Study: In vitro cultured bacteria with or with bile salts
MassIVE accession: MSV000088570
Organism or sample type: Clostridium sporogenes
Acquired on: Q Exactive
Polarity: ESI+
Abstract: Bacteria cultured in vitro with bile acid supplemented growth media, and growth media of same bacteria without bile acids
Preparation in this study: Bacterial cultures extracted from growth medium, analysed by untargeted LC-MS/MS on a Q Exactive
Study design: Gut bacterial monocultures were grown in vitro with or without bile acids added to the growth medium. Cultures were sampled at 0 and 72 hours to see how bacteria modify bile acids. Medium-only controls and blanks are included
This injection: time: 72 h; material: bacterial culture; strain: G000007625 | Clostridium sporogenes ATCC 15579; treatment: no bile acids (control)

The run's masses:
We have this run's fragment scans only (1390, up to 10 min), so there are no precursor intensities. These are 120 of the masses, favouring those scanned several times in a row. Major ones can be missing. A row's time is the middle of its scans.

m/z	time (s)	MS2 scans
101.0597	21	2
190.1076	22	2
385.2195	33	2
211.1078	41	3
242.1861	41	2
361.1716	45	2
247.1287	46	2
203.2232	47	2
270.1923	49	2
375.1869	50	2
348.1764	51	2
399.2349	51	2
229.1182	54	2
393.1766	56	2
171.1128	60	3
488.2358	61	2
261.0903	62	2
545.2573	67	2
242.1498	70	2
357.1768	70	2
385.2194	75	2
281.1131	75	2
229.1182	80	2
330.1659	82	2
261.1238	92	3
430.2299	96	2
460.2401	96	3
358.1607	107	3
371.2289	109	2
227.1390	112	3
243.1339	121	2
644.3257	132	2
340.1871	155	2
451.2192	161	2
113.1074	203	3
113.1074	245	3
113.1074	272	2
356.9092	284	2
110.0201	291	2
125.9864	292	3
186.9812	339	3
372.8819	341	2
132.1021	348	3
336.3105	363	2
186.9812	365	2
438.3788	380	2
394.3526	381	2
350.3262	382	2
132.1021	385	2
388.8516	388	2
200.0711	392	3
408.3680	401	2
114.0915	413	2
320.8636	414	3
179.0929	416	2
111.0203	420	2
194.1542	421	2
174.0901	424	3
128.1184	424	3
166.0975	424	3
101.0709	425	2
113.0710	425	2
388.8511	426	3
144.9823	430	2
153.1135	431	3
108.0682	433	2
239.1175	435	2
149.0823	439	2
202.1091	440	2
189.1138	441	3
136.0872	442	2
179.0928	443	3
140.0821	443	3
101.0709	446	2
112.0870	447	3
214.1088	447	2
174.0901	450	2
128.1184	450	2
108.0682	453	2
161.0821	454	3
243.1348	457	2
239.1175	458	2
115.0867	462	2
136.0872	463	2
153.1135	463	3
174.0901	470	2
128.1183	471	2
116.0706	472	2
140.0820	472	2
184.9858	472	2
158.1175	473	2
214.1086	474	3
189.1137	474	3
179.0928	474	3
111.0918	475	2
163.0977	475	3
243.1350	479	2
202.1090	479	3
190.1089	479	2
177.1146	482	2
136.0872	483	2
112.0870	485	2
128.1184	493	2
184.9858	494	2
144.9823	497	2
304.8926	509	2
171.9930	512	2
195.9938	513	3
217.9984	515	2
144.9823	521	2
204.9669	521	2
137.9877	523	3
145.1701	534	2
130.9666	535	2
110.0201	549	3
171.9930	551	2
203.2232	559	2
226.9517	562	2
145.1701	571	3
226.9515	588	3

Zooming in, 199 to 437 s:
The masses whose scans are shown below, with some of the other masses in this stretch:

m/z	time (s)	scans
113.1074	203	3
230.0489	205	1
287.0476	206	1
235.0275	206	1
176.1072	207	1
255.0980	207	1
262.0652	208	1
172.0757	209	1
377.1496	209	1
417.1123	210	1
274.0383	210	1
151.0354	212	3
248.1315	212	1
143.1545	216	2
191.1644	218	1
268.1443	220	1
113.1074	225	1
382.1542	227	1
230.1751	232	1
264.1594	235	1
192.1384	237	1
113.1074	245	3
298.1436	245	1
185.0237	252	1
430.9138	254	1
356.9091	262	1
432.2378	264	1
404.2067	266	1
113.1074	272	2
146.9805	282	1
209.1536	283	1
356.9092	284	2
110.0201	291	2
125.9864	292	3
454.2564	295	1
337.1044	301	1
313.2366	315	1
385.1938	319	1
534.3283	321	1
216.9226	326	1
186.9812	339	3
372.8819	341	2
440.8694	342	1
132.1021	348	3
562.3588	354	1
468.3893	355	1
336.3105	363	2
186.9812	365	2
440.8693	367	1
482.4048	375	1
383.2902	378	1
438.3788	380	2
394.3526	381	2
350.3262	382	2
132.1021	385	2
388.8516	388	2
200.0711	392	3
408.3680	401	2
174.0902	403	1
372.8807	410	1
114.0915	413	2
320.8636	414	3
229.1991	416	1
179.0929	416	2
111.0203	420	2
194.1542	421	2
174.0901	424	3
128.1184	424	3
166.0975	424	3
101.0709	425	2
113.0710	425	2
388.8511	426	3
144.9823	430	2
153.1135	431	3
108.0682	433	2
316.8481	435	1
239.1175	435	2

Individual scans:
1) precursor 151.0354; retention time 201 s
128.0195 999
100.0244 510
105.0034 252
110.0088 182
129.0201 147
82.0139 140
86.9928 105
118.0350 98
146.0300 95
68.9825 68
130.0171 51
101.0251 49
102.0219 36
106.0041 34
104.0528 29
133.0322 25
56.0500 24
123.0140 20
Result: Reads as magnesium adduct ion (MgC5H7N2O2+).

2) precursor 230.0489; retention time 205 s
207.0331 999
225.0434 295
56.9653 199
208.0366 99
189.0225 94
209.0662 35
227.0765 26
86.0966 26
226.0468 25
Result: Likely siloxane background ion.

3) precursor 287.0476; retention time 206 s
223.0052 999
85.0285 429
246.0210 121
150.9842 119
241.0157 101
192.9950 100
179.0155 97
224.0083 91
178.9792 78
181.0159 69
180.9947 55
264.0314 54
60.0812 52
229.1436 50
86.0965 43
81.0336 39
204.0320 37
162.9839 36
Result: By mass alone: 85.0285 C4H5O2+, 60.0812 C3H10N+. Often a marker: 85.0285 (the acylcarnitine marker); isomers are possible. No formula scored well. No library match.

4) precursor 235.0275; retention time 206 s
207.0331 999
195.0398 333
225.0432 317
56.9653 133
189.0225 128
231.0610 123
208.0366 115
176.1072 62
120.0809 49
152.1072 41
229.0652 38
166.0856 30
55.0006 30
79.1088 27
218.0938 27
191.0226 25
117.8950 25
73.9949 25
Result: Likely siloxane background ion.

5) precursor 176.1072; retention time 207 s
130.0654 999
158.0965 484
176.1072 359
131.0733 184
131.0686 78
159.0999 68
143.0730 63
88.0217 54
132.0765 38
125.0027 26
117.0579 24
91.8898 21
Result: Likely formula C11H13NO ([M+H]+, ion C11H14NO+).
Peak formulas, by exact mass:
- 130.0654 = C9H8N+
- 131.0733 = C9H9N+•
- 158.0965 = C11H12N+
- 176.1072 = C11H14NO+ precursor
Ranked candidates for C11H13NO [M+H]+:
- 0.11 3-(1H-indol-3-yl)propan-1-ol, OCCCc1c[nH]c2ccccc12
- 0.89 not listed

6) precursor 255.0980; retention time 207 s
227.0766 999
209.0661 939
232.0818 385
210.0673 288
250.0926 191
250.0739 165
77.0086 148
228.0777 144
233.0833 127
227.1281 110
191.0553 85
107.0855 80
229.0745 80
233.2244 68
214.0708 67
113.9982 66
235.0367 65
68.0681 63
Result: By mass alone: 107.0855 C8H11+. No formula scored well. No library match.

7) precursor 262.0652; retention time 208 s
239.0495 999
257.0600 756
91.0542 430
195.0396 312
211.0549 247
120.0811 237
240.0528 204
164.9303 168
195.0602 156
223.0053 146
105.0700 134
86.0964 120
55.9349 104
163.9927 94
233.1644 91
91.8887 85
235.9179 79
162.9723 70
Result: By mass alone: 120.0811 C8H10N+, 105.0700 C8H9+, 91.0542 C7H7+. Often a marker: 120.0811 (phenylalanine immonium), 91.0542 (benzyl or tropylium); isomers are possible. No formula scored well. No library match.

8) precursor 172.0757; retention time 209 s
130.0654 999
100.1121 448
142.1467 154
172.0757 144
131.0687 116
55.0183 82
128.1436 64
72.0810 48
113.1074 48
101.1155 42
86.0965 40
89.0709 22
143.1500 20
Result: Likely formula C11H9NO ([M+H]+, ion C11H10NO+).
Peak formulas, by exact mass:
- 55.0183 = C3H3O+
- 130.0654 = C9H8N+
- 172.0757 = C11H10NO+ precursor
Ranked candidates:
- 0.19 Indole-3-propionic acid, O=C(O)CCc1c[nH]c2ccccc12 as [M+H-H2O]+
- 0.07 2H-[1,3]oxazino[3,2-a]indole, C1=Cn2c(cc3ccccc32)OC1 as [M+H]+
- 0.74 not listed

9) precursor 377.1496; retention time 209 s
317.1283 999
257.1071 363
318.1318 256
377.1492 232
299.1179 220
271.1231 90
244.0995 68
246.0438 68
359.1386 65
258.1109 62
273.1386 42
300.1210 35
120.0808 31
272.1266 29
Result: Likely formula C22H20N2O4 ([M+H]+, ion C22H21N2O4+). Class: Indoles and derivatives.
Peak formulas, by exact mass:
- 257.1071 = C18H13N2+
- 271.1231 = C19H15N2+
- 273.1386 = C19H17N2+
- 299.1179 = C20H15N2O+
- 317.1283 = C20H17N2O2+
- 359.1386 = C22H19N2O3+
- 377.1492 = C22H21N2O4+ precursor
Ranked candidates for C22H20N2O4 [M+H]+:
- 0.11 O=C(O)CCc1c(-c2[nH]c3ccccc3c2CCC(=O)O)[nH]c2ccccc12 (in silico)
- 0.89 not listed

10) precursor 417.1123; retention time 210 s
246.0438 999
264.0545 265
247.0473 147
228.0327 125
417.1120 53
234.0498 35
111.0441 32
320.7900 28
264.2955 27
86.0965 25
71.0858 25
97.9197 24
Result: Tentative formulas, best first: C20H21N2O6S+ 0.37. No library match.

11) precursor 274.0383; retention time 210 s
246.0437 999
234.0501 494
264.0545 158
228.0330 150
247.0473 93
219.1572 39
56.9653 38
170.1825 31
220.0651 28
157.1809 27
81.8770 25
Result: Losses from the precursor: CO to 246.0437, CH2O2 to 228.0330. No formula scored well. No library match.

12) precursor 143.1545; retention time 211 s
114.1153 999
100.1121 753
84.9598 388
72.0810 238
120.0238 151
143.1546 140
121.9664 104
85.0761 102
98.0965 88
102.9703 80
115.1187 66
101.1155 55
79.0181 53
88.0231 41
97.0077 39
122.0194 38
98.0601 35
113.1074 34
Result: Likely formula C8H18N2 ([M+H]+, ion C8H19N2+).
Peak formulas, by exact mass:
- 72.0810 = C4H10N+
- 85.0761 = C4H9N2+
- 98.0965 = C6H12N+
- 100.1121 = C6H14N+
- 143.1546 = C8H19N2+ precursor

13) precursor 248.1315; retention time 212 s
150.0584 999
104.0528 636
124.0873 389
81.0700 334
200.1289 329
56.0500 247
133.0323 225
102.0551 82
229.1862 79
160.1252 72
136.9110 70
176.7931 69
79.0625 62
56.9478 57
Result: Tentatively Met-C6:0, CCCCCC(=O)NC(CCSC)C(=O)O (C11H21NO3S, [M+H]+). Class: Carboxylic acids and derivatives.
Peak formulas, by exact mass:
- 56.0500 = C3H6N+
- 81.0700 = C6H9+
- 102.0551 = C4H8NO2+
- 104.0528 = C4H10NS+
- 133.0323 = C5H9O2S+
- 150.0584 = C5H12NO2S+
- 200.1289 = C10H18NO3+
Ranked candidates for C11H21NO3S [M+H]+:
- 0.55 Met-C6:0, CCCCCC(=O)NC(CCSC)C(=O)O
- 0.45 not listed

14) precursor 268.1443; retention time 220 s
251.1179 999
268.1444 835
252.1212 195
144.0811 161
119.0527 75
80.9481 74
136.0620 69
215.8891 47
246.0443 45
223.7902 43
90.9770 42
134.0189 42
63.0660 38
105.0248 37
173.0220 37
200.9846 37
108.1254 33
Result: Losses from the precursor: NH3 to 251.1179. Tentative formulas, best first: C16H18N3O+ 0.89. If right, neutral C16H17N3O, [M+H]+. Under C16H18N3O+: assigned ions: 251.1179 C16H15N2O+, 144.0811 C10H10N+. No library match.

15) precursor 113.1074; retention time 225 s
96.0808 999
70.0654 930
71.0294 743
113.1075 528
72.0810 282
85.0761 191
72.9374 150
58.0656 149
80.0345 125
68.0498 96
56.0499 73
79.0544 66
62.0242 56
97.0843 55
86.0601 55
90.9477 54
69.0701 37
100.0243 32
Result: Likely formula C6H12N2 ([M+H]+, ion C6H13N2+).
Peak formulas, by exact mass:
- 56.0499 = C3H6N+
- 58.0656 = C3H8N+
- 68.0498 = C4H6N+
- 70.0654 = C4H8N+
- 72.0810 = C4H10N+
- 85.0761 = C4H9N2+
- 96.0808 = C6H10N+
- 113.1075 = C6H13N2+ precursor

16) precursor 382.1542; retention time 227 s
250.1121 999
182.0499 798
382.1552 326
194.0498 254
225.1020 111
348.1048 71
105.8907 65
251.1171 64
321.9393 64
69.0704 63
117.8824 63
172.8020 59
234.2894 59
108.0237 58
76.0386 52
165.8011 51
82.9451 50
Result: Likely CSc1nc(NCC=C(C)C)c2ncn(C3OC(CO)C(O)C3O)c2n1 (C16H23N5O4S, [M+H]+). Class: Purine nucleosides.
Peak formulas, by exact mass:
- 69.0704 = C5H9+
- 76.0386 = C2H6NO2+
- 182.0499 = C6H8N5S+
- 194.0498 = C7H8N5S+
- 250.1121 = C11H16N5S+
- 382.1552 = C16H24N5O4S+ precursor
Ranked candidates for C16H23N5O4S [M+H]+:
- 0.75 CSc1nc(NCC=C(C)C)c2ncn(C3OC(CO)C(O)C3O)c2n1
- 0.25 not listed

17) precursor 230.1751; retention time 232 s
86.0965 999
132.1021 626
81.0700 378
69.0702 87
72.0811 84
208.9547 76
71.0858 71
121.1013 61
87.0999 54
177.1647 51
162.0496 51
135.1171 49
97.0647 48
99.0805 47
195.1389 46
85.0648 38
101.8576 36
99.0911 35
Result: Level 3: related to FA 10:1 amide of leucine, with -C4H6 (-54.0470 Da). Ion C12H24NO3+, neutral C12H23NO3. The link is tentative.
Peak formulas, by exact mass:
- 69.0702 = C5H9+
- 81.0700 = C6H9+
- 86.0965 = C5H12N+
- 97.0647 = C6H9O+
- 99.0805 = C6H11O+
- 132.1021 = C6H14NO2+
- 135.1171 = C10H15+

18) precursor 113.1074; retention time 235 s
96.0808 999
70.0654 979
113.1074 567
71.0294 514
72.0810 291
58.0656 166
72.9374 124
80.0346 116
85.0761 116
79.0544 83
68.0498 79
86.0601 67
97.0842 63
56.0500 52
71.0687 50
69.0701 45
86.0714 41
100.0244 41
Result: Likely formula C6H12N2 ([M+H]+, ion C6H13N2+).
Peak formulas, by exact mass:
- 56.0500 = C3H6N+
- 58.0656 = C3H8N+
- 68.0498 = C4H6N+
- 69.0701 = C5H9+
- 70.0654 = C4H8N+
- 72.0810 = C4H10N+
- 85.0761 = C4H9N2+
- 96.0808 = C6H10N+
- 113.1074 = C6H13N2+ precursor

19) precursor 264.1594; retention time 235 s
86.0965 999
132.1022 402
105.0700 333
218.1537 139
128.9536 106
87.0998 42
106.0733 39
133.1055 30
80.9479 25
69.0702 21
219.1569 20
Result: Likely formula C15H21NO3 ([M+H]+, ion C15H22NO3+). Class: Carboxylic acids and derivatives.
Peak formulas, by exact mass:
- 86.0965 = C5H12N+
- 105.0700 = C8H9+
- 132.1022 = C6H14NO2+
- 218.1537 = C14H20NO+

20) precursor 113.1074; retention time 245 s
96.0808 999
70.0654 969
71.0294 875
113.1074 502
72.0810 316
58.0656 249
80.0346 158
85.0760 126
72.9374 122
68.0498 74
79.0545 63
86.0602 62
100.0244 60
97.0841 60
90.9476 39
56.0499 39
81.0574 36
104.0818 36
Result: Composition C6H13N2+; not identified further.
Peak formulas, by exact mass:
- 58.0656 = C3H8N+
- 68.0498 = C4H6N+
- 70.0654 = C4H8N+
- 72.0810 = C4H10N+
- 85.0760 = C4H9N2+
- 96.0808 = C6H10N+
- 113.1074 = C6H13N2+ precursor

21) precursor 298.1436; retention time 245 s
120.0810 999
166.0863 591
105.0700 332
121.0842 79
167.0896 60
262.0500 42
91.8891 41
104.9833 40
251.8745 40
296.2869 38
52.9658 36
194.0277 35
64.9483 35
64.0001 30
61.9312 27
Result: Tentative formulas, best first: C18H20NO3+ 0.89. If right, neutral C18H19NO3, [M+H]+. Under C18H20NO3+: fragments: 166.0863 C9H12NO2+, 120.0810 C8H10N+, 105.0700 C8H9+. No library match.

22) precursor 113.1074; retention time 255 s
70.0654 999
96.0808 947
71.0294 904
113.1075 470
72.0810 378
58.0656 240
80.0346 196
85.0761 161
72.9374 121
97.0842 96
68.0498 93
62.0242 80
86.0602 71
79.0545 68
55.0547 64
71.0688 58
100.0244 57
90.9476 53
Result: Composition C6H13N2+; not identified further.
Peak formulas, by exact mass:
- 55.0547 = C4H7+
- 58.0656 = C3H8N+
- 68.0498 = C4H6N+
- 70.0654 = C4H8N+
- 72.0810 = C4H10N+
- 85.0761 = C4H9N2+
- 96.0808 = C6H10N+
- 113.1075 = C6H13N2+ precursor

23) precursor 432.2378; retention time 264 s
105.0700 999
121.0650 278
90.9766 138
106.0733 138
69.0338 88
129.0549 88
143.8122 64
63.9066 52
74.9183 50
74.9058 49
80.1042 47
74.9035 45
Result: Likely formula C24H30O6 ([M+NH4]+, ion C24H34NO6+).
Peak formulas, by exact mass:
- 69.0338 = C4H5O+
- 105.0700 = C8H9+
- 121.0650 = C8H9O+
- 129.0549 = C6H9O3+

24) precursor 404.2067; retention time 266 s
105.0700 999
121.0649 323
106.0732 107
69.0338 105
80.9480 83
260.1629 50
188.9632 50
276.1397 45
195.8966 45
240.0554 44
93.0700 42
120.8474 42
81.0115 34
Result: Tentatively Cc1ccc(C2OC3COC(c4ccc(C)cc4)OC3C(C(O)CO)O2)cc1 (C22H26O6, [M+NH4]+).
Peak formulas, by exact mass:
- 69.0338 = C4H5O+
- 93.0700 = C7H9+
- 105.0700 = C8H9+
- 121.0649 = C8H9O+
- 276.1397 = C19H18NO+
Ranked candidates for C22H26O6 [M+NH4]+:
- 0.61 Cc1ccc(C2OC3COC(c4ccc(C)cc4)OC3C(C(O)CO)O2)cc1
- 0.39 not listed

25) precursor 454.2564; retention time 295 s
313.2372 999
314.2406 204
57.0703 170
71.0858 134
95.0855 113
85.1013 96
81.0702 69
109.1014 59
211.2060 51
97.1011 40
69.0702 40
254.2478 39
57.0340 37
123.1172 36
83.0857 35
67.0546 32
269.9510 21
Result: Formula C20H40NO8P ([M+H]+), rings plus double bonds: 2. No structure assigned.
Peak formulas, by exact mass:
- 57.0703 = C4H9+
- 69.0702 = C5H9+
- 71.0858 = C5H11+
- 81.0702 = C6H9+
- 85.1013 = C6H13+
- 95.0855 = C7H11+
- 97.1011 = C7H13+
- 109.1014 = C8H13+
- 211.2060 = C14H27O+
- 313.2372 = C18H33O4+

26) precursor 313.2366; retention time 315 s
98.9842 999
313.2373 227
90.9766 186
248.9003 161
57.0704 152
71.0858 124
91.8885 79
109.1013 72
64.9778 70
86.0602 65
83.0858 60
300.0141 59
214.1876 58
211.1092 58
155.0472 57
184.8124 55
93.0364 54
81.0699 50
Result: By mass alone: 109.1013 C8H13+, 86.0602 C4H8NO+, 83.0858 C6H11+, 71.0858 C5H11+, 57.0704 C4H9+. No formula scored well. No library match.

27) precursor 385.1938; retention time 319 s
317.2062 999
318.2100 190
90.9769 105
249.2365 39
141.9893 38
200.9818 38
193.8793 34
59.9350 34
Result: Tentative formulas, best first: C22H29N2O2S+ 0.14. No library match.

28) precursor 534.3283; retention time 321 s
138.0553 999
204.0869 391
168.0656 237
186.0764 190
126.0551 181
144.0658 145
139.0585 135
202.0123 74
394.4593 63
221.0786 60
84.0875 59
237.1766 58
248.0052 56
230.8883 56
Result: Likely formula C26H47NO10 ([M+H]+, ion C26H48NO10+).
Peak formulas, by exact mass:
- 126.0551 = C6H8NO2+
- 138.0553 = C7H8NO2+
- 144.0658 = C6H10NO3+
- 168.0656 = C8H10NO3+
- 186.0764 = C8H12NO4+
- 204.0869 = C8H14NO5+

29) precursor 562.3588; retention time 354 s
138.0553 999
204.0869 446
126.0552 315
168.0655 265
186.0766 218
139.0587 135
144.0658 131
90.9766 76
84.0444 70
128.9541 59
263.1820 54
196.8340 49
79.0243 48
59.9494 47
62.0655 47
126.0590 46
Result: By mass alone: 168.0655 C8H10NO3+, 144.0658 C6H10NO3+, 138.0553 C7H8NO2+, 126.0552 C6H8NO2+, 84.0444 C4H6NO+. No formula scored well. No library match.

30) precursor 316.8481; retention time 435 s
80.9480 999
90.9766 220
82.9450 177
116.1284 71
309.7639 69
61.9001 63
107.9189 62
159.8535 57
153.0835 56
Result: Likely inorganic or metal-containing ion.

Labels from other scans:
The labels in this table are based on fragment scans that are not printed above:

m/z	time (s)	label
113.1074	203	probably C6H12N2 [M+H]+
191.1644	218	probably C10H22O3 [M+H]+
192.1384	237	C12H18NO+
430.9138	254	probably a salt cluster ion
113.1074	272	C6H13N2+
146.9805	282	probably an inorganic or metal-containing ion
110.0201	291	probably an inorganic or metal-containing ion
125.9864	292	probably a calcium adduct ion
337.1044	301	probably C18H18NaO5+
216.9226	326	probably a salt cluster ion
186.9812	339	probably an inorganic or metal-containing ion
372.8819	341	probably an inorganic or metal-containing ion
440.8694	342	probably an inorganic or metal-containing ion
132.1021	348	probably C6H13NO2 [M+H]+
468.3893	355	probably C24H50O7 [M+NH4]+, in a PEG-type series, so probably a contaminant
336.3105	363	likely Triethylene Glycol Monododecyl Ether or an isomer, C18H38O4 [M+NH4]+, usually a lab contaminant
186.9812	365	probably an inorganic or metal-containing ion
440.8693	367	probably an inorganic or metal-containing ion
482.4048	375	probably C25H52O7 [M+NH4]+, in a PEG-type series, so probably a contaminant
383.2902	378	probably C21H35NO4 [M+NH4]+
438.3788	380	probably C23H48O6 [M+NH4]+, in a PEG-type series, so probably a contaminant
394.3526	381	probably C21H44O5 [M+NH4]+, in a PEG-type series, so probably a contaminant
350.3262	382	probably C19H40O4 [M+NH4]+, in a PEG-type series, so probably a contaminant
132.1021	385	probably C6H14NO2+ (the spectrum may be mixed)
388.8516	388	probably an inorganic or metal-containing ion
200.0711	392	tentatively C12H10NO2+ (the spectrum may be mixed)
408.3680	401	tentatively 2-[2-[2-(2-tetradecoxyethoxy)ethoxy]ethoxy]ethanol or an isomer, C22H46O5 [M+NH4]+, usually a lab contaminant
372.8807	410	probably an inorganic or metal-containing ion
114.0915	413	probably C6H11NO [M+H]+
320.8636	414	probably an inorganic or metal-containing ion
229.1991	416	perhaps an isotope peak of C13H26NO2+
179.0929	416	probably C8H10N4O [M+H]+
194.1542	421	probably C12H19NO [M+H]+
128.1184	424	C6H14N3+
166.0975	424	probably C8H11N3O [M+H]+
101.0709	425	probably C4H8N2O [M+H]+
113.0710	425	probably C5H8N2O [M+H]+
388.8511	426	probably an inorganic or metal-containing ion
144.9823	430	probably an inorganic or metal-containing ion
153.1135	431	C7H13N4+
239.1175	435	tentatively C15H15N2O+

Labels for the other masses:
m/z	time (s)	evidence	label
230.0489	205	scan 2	probably a siloxane background ion
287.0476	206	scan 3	no label
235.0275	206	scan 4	probably a siloxane background ion
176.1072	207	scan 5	probably C11H13NO [M+H]+
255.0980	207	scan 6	no label
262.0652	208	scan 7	no label
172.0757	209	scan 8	probably C11H9NO [M+H]+
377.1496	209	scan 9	probably C22H20N2O4 [M+H]+
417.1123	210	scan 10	no label
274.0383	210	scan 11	no label
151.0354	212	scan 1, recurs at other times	probably a magnesium adduct ion (perhaps background, or a peak's tail)
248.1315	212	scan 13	tentatively Met-C6:0, C11H21NO3S [M+H]+
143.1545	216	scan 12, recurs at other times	probably C8H18N2 [M+H]+ (perhaps background, or a peak's tail)
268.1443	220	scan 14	no label
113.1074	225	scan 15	probably C6H12N2 [M+H]+
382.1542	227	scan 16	likely CSc1nc(NCC=C(C)C)c2ncn(C3OC(CO)C(O)C3O)c2n1, C16H23N5O4S [M+H]+
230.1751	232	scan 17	C12H24NO3+
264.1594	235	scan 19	probably C15H21NO3 [M+H]+
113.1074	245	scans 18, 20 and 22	probably C6H12N2 [M+H]+
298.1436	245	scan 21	no label
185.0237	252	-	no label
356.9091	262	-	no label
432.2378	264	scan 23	probably C24H30O6 [M+NH4]+
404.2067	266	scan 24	tentatively Cc1ccc(C2OC3COC(c4ccc(C)cc4)OC3C(C(O)CO)O2)cc1, C22H26O6 [M+NH4]+
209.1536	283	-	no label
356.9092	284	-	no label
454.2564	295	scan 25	probably C20H40NO8P [M+H]+
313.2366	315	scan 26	no label
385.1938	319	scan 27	no label
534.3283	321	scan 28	probably C26H47NO10 [M+H]+
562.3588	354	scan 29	no label
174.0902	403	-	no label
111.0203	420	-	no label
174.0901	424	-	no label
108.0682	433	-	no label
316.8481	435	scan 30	probably an inorganic or metal-containing ion